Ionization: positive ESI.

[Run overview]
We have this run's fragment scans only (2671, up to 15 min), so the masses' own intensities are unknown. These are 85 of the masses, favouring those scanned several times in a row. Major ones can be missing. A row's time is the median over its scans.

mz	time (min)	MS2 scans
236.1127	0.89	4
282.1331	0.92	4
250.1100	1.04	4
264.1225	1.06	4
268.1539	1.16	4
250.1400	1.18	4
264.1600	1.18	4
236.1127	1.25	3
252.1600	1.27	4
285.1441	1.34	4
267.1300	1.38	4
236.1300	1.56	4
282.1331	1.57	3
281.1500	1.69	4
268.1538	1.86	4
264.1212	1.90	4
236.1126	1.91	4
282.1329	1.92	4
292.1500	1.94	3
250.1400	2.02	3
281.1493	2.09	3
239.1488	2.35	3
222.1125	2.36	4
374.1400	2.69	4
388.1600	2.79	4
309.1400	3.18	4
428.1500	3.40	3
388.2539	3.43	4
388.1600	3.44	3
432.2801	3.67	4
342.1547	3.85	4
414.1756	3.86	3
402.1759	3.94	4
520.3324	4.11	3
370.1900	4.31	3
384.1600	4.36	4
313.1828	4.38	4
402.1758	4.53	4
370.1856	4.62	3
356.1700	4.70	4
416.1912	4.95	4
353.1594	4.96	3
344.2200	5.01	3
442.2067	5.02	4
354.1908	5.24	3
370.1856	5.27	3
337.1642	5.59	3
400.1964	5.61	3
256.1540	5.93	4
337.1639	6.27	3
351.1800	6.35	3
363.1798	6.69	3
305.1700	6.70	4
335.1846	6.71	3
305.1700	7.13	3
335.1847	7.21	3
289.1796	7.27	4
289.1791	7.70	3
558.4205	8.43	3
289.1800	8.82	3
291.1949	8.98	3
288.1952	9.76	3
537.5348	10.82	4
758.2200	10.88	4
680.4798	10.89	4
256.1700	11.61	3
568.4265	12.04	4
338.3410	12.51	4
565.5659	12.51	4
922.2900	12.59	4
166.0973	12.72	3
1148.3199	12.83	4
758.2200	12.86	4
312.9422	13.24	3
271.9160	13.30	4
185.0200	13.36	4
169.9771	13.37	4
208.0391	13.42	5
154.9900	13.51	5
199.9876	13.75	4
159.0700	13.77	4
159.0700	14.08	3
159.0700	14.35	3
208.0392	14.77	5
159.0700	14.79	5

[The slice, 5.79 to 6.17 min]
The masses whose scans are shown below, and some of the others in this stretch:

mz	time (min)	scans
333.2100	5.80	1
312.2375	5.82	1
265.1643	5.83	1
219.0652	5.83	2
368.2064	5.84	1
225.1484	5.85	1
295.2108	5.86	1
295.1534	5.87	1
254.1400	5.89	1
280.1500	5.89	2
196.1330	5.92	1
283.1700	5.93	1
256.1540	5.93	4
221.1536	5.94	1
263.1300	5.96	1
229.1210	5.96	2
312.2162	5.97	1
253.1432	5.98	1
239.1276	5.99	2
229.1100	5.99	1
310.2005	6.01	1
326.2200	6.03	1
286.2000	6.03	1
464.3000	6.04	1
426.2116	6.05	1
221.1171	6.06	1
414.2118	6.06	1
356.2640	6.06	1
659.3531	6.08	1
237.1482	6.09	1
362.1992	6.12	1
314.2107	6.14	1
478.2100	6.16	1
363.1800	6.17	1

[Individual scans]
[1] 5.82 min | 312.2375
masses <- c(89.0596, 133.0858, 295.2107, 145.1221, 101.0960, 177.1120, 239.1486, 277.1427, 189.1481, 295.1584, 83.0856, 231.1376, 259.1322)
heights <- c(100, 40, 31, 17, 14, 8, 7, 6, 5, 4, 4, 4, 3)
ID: Tentatively 2-[2-[2-[2-(2-butoxyethoxy)ethoxy]ethoxy]ethoxy]ethanol, CCCCOCCOCCOCCOCCOCCO (C14H30O6, [M+NH4]+). (p = 0.63). Class: Organooxygen compounds.
Assigned peaks: m/z 83.0856 C6H11+; m/z 89.0596 C4H9O2+; m/z 101.0960 C6H13O+; m/z 145.1221 C8H17O2+; m/z 239.1486 C10H23O6+ (C4H11N lost); m/z 295.2107 C14H31O6+ (NH3 lost)
Chance of each structure for C14H30O6 [M+NH4]+: 2-[2-[2-[2-(2-butoxyethoxy)ethoxy]ethoxy]ethoxy]ethanol, CCCCOCCOCCOCCOCCOCCO 0.63; something else 0.37

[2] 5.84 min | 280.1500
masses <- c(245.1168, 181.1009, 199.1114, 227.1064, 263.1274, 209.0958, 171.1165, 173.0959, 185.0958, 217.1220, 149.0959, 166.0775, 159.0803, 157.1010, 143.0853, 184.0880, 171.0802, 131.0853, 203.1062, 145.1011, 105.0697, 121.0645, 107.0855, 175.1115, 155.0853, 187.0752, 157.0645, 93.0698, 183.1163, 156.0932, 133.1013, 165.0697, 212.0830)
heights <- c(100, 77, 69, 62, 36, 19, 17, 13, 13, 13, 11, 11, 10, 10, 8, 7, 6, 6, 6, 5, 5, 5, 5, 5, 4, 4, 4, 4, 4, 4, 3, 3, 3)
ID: No formula scored well. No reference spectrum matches.

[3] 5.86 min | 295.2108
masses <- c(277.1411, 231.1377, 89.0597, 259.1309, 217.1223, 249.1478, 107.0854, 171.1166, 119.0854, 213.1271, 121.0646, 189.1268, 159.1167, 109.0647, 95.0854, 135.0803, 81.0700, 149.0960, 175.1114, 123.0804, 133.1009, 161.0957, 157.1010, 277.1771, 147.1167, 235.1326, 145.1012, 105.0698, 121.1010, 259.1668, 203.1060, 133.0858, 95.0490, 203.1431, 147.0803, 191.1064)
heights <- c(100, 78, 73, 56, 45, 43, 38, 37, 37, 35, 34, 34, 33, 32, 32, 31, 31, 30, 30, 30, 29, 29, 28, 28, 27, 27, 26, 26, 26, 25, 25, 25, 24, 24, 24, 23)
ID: Elutes with scan 1, and the two masses fit one molecule, C14H30O6, as [M+NH4]+ there and [M+H]+ here. That would make the ion C14H31O6+.
Assigned peaks: m/z 81.0700 C6H9+; m/z 89.0597 C4H9O2+; m/z 95.0490 C6H7O+; m/z 95.0854 C7H11+; m/z 105.0698 C8H9+; m/z 107.0854 C8H11+; m/z 109.0647 C7H9O+; m/z 119.0854 C9H11+; m/z 121.0646 C8H9O+; m/z 123.0804 C8H11O+; m/z 135.0803 C9H11O+; m/z 147.0803 C10H11O+; m/z 147.1167 C11H15+; m/z 149.0960 C10H13O+; m/z 157.1010 C12H13+; m/z 161.0957 C11H13O+

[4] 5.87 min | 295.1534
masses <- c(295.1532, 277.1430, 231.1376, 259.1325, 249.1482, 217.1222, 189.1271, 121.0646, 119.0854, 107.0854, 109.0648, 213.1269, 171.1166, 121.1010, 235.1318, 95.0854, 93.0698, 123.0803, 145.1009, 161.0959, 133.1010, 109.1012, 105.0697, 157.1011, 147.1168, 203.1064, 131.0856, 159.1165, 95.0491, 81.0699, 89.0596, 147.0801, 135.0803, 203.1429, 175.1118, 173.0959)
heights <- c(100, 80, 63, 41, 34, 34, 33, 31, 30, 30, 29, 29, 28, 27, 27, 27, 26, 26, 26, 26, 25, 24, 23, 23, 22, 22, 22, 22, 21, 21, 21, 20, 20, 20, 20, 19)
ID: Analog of Burrodin (C=C1C(=O)OC2CC(C)C3C(O)CC(=O)C3(C)CC12); mass difference +30.0106, +CH2O. (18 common, 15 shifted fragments) So [M+H]+ of C16H22O5. The formula is firmer than the structure.
Assigned peaks: m/z 81.0699 C6H9+; m/z 93.0698 C7H9+; m/z 95.0491 C6H7O+; m/z 95.0854 C7H11+; m/z 105.0697 C8H9+ (C8H14O5 lost); m/z 107.0854 C8H11+ (C8H12O5 lost); m/z 109.0648 C7H9O+ (C9H14O4 lost); m/z 109.1012 C8H13+ (C8H10O5 lost); m/z 119.0854 C9H11+ (C7H12O5 lost); m/z 121.0646 C8H9O+ (C8H14O4 lost); m/z 123.0803 C8H11O+ (C8H12O4 lost); m/z 131.0856 C10H11+ (C6H12O5 lost); m/z 135.0803 C9H11O+ (C7H12O4 lost); m/z 147.0801 C10H11O+ (C6H12O4 lost); m/z 147.1168 C11H15+ (C5H8O5 lost); m/z 157.1011 C12H13+ (C4H10O5 lost); m/z 161.0959 C11H13O+ (C5H10O4 lost); m/z 173.0959 C12H13O+ (C4H10O4 lost); m/z 175.1118 C12H15O+ (C4H8O4 lost); m/z 189.1271 C13H17O+ (C3H6O4 lost); m/z 203.1064 C13H15O2+ (C3H8O3 lost); m/z 203.1429 C14H19O+ (C2H4O4 lost); m/z 213.1269 C15H17O+; m/z 217.1222 C14H17O2+ (C2H6O3 lost); m/z 231.1376 C15H19O2+ (CH2O2 + H2O lost); m/z 235.1318 C14H19O3+ (C2H4O2 lost); m/z 249.1482 C15H21O3+ (CH2O2 lost); m/z 259.1325 C16H19O3+ (2 H2O lost); m/z 277.1430 C16H21O4+ (H2O lost); m/z 295.1532 C16H23O5+ precursor

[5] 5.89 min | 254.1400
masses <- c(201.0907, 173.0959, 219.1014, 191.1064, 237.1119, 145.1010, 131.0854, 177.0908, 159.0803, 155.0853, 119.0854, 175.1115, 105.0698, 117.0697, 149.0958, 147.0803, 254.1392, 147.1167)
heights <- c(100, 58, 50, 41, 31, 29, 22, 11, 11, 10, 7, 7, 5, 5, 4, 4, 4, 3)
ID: Fragments with one fitting formula: 131.0854 C10H11+, 119.0854 C9H11+, 105.0698 C8H9+. No formula scored well. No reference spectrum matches.

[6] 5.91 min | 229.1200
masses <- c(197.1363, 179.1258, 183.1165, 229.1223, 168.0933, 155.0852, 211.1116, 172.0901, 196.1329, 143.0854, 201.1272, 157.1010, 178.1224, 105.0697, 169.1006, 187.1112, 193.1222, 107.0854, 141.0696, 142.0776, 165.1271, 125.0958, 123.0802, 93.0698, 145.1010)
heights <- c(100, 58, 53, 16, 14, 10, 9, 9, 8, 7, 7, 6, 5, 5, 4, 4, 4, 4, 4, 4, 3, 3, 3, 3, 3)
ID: Composition C15H17O2+; not identified further. Much of the strong signal is not assigned to this ion.

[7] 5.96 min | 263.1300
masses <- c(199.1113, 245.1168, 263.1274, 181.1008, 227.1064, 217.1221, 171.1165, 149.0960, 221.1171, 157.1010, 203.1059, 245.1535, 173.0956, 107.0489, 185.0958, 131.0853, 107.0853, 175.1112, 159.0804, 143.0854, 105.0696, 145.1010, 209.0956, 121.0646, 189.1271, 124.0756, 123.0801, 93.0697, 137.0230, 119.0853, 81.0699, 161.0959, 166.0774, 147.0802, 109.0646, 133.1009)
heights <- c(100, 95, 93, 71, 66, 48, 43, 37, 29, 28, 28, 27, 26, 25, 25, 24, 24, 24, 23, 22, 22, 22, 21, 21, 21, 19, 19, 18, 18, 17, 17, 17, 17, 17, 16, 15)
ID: Best ion formula, uncertain: C15H19O4+. (p = 0.80).
Assigned peaks: m/z 81.0699 C6H9+ (C9H10O4 lost); m/z 93.0697 C7H9+ (C8H10O4 lost); m/z 105.0696 C8H9+ (C7H10O4 lost); m/z 107.0489 C7H7O+ (C8H12O3 lost); m/z 107.0853 C8H11+ (C7H8O4 lost); m/z 109.0646 C7H9O+ (C8H10O3 lost); m/z 119.0853 C9H11+ (C6H8O4 lost); m/z 121.0646 C8H9O+ (C7H10O3 lost); m/z 123.0801 C8H11O+ (C7H8O3 lost); m/z 131.0853 C10H11+ (C5H8O4 lost); m/z 137.0230 C7H5O3+ (C8H14O lost); m/z 143.0854 C11H11+ (C4H8O4 lost); m/z 147.0802 C10H11O+ (C5H8O3 lost); m/z 149.0960 C10H13O+ (C5H6O3 lost); m/z 157.1010 C12H13+ (C3H6O4 lost); m/z 159.0804 C11H11O+ (C4H8O3 lost); m/z 161.0959 C11H13O+ (C4H6O3 lost); m/z 166.0774 C13H10+•; m/z 171.1165 C13H15+ (C2H4O4 lost); m/z 173.0956 C12H13O+ (C3H6O3 lost); m/z 175.1112 C12H15O+ (C3H4O3 lost); m/z 181.1008 C14H13+; m/z 185.0958 C13H13O+ (C2H6O3 lost); m/z 189.1271 C13H17O+ (C2H2O3 lost); m/z 199.1113 C14H15O+ (CH2O2 + H2O lost); m/z 203.1059 C13H15O2+ (C2H4O2 lost); m/z 209.0956 C15H13O+ (3 H2O lost); m/z 217.1221 C14H17O2+ (CH2O2 lost); m/z 221.1171 C13H17O3+ (C2H2O lost); m/z 227.1064 C15H15O2+ (2 H2O lost); m/z 245.1168 C15H17O3+ (H2O lost); m/z 263.1274 C15H19O4+ precursor

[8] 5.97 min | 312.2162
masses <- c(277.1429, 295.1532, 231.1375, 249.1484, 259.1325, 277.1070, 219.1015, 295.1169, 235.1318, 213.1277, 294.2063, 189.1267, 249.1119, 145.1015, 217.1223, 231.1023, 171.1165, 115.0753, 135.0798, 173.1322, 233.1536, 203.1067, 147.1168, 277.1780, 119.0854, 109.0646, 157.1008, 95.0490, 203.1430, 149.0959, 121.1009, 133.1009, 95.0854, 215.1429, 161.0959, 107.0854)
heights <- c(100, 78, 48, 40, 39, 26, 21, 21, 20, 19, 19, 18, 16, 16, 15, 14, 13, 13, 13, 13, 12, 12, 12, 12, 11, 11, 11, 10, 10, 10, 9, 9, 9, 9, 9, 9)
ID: Best ion formula, uncertain: C17H30NO4+. The call may need more than this one scan.

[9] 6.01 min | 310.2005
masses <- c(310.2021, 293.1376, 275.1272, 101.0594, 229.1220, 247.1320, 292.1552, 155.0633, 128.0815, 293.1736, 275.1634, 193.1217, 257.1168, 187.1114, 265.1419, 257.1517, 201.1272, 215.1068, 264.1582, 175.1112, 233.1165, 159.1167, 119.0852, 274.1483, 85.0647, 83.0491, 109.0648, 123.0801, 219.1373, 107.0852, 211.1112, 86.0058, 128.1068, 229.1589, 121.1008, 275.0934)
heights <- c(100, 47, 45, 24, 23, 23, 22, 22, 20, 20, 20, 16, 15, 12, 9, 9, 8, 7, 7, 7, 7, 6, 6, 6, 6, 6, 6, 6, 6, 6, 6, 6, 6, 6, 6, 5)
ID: Best ion formula, uncertain: C17H28NO4+. (p = 0.59).
Assigned peaks: m/z 83.0491 C5H7O+; m/z 85.0647 C5H9O+; m/z 101.0594 C5H9O2+; m/z 107.0852 C8H11+; m/z 109.0648 C7H9O+; m/z 119.0852 C9H11+ (C8H17NO4 lost); m/z 123.0801 C8H11O+ (C9H17NO3 lost); m/z 175.1112 C12H15O+ (C5H13NO3 lost); m/z 193.1217 C12H17O2+ (C5H11NO2 lost); m/z 201.1272 C14H17O+; m/z 211.1112 C15H15O+; m/z 215.1068 C14H15O2+; m/z 219.1373 C14H19O2+ (C3H9NO2 lost); m/z 229.1220 C15H17O2+; m/z 229.1589 C16H21O+; m/z 233.1165 C14H17O3+; m/z 247.1320 C15H19O3+; m/z 264.1582 C15H22NO3+ (C2H6O lost); m/z 275.1634 C17H23O3+ (H2O + NH3 lost); m/z 293.1736 C17H25O4+ (NH3 lost); m/z 310.2021 C17H28NO4+ precursor

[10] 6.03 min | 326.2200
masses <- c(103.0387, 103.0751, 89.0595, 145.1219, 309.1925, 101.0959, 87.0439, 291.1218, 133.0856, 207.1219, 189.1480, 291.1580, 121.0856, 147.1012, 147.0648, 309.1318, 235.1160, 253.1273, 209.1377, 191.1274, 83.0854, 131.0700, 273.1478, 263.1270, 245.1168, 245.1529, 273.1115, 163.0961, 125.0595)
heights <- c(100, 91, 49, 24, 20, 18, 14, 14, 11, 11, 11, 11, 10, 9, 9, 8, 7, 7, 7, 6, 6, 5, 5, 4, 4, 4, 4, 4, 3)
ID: Mass differences fit NH3 to 309.1925. Fragments with one fitting formula: 147.1012 C7H15O3+, 145.1219 C8H17O2+, 103.0751 C5H11O2+, 103.0387 C4H7O3+, 101.0959 C6H13O+, 89.0595 C4H9O2+, 87.0439 C4H7O2+, 83.0854 C6H11+. Commonly read as 89.0595 (polyethylene glycol unit), though other structures fit. No formula scored well. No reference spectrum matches.

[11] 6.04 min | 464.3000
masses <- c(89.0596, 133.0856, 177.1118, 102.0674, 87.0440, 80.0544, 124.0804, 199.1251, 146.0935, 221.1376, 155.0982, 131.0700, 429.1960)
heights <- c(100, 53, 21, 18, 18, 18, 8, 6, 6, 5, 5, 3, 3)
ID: Best ion formula, uncertain: C26H42NO6+. This scan alone may not settle the call. (p = 0.88).
Assigned peaks: m/z 87.0440 C4H7O2+

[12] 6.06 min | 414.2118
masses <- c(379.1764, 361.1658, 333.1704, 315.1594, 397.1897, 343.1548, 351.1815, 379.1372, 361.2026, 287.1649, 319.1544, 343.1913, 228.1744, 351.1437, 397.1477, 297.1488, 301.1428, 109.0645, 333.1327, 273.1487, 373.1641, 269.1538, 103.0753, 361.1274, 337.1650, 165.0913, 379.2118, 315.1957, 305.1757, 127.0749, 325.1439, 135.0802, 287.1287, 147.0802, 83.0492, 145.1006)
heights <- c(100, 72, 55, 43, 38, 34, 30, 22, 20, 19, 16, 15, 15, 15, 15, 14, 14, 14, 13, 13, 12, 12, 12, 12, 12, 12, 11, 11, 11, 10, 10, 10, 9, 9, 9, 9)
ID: Ion C20H32NO8+, likely [M+NH4]+ of C20H28O8; structure open.

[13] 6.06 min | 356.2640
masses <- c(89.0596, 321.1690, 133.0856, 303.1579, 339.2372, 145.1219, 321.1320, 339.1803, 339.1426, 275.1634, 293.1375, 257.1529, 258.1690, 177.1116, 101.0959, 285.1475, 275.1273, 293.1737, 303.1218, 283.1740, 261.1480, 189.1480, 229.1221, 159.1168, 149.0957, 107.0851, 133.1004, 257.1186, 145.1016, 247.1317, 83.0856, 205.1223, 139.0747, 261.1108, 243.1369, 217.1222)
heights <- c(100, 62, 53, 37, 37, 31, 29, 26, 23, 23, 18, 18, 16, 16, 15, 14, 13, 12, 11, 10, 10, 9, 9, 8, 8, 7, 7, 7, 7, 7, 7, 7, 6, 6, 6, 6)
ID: Ion C16H38NO7+, likely [M+NH4]+ of C16H34O7; structure open.

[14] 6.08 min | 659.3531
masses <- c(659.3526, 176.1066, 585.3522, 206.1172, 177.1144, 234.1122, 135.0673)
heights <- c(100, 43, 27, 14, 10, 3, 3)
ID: Mass differences fit C2H2O3 to 585.3522. Ranked ion formulas (unconfirmed): C35H51N2O10+, score 0.27. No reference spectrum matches.

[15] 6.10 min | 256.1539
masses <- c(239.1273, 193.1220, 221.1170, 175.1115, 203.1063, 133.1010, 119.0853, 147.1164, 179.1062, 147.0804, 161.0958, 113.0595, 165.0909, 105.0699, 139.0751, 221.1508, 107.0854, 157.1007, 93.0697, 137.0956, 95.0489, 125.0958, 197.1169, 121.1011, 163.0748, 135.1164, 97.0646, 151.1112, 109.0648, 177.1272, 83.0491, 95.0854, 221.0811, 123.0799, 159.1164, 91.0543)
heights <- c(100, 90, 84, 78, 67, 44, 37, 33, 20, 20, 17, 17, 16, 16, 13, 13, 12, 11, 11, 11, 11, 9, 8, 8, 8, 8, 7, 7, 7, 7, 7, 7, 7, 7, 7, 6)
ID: Ion C13H22NO4+, likely [M+NH4]+ of C13H18O4; structure open. (p = 0.99).
Assigned peaks: m/z 83.0491 C5H7O+ (C8H15NO3 lost); m/z 91.0543 C7H7+ (C6H15NO4 lost); m/z 93.0697 C7H9+ (C6H13NO4 lost); m/z 95.0489 C6H7O+ (C7H15NO3 lost); m/z 95.0854 C7H11+ (C6H11NO4 lost); m/z 97.0646 C6H9O+ (C7H13NO3 lost); m/z 105.0699 C8H9+ (C5H13NO4 lost); m/z 107.0854 C8H11+ (C5H11NO4 lost); m/z 109.0648 C7H9O+ (C6H13NO3 lost); m/z 113.0595 C6H9O2+ (C7H13NO2 lost); m/z 119.0853 C9H11+ (C4H11NO4 lost); m/z 123.0799 C8H11O+ (C5H11NO3 lost); m/z 125.0958 C8H13O+ (C5H9NO3 lost); m/z 135.1164 C10H15+ (C3H7NO4 lost); m/z 137.0956 C9H13O+ (C4H9NO3 lost); m/z 139.0751 C8H11O2+ (C5H11NO2 lost); m/z 147.0804 C10H11O+; m/z 147.1164 C11H15+ (C2H7NO4 lost); m/z 151.1112 C10H15O+ (C3H7NO3 lost); m/z 157.1007 C12H13+; m/z 161.0958 C11H13O+; m/z 163.0748 C10H11O2+; m/z 165.0909 C10H13O2+ (C3H9NO2 lost); m/z 175.1115 C12H15O+; m/z 177.1272 C12H17O+ (CH5NO3 lost); m/z 179.1062 C11H15O2+ (C2H7NO2 lost); m/z 193.1220 C12H17O2+ (CH5NO2 lost); m/z 197.1169 C11H17O3+ (C2H5NO lost); m/z 203.1063 C13H15O2+ (2 H2O + NH3 lost); m/z 221.1170 C13H17O3+ (H2O + NH3 lost); m/z 239.1273 C13H19O4+ (NH3 lost)

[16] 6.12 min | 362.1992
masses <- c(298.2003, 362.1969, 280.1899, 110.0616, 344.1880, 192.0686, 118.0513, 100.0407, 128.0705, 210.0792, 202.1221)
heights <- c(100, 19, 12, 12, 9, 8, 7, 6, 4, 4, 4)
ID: Ranked ion formulas (unconfirmed): C17H32NO5S+, score 0.38. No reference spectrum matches.

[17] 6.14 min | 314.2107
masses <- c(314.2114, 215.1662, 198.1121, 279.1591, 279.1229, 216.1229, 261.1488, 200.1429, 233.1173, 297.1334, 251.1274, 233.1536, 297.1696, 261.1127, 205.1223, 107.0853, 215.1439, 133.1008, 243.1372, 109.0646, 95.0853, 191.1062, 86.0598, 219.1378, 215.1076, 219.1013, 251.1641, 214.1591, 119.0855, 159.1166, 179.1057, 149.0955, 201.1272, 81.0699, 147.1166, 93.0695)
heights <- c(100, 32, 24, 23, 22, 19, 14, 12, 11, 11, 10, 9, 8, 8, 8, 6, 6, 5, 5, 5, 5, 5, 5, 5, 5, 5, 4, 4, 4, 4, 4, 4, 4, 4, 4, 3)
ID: Composition C20H28NO2+; not identified further. This scan alone may not settle the call.

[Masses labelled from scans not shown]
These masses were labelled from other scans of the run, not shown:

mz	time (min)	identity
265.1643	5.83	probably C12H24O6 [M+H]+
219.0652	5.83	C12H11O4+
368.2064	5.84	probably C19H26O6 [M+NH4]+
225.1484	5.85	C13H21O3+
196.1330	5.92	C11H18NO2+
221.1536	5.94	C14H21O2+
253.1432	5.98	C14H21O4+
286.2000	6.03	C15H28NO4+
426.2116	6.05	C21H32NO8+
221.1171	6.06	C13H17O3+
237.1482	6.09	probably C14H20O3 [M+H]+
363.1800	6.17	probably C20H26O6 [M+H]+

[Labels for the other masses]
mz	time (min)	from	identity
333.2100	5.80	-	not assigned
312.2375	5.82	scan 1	tentatively 2-[2-[2-[2-(2-butoxyethoxy)ethoxy]ethoxy]ethoxy]ethanol, C14H30O6 [M+NH4]+, usually a lab contaminant
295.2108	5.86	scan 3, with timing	probably [M+H]+ of the molecule that gives 312.2375 (C14H30O6), usually a lab contaminant
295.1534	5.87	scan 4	probably C16H22O5 [M+H]+
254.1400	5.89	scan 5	not assigned
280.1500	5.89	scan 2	not assigned
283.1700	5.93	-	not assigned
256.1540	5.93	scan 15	probably C13H18O4 [M+NH4]+
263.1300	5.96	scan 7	tentatively C15H19O4+
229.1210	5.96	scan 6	probably C15H17O2+ (the spectrum may be mixed)
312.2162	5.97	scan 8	tentatively C17H30NO4+
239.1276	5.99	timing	probably [M+H]+ of the molecule that gives 256.1540 (C13H18O4)
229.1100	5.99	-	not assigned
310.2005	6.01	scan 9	tentatively C17H28NO4+
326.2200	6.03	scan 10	not assigned
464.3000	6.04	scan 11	tentatively C26H42NO6+
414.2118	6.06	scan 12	probably C20H28O8 [M+NH4]+
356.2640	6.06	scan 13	probably C16H34O7 [M+NH4]+
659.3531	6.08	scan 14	not assigned
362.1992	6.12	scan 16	not assigned
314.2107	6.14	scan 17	probably C20H28NO2+
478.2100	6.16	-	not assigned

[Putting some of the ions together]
- At 5.82 min, 2 masses probably come from one molecule, tentatively 2-[2-[2-[2-(2-butoxyethoxy)ethoxy]ethoxy]ethoxy]ethanol (C14H30O6), usually a lab contaminant: 312.2375 [M+NH4]+ and 295.2108 [M+H]+.
- At 5.93 min, 2 masses probably come from one molecule, C13H18O4: 256.1540 [M+NH4]+ and 239.1276 [M+H]+.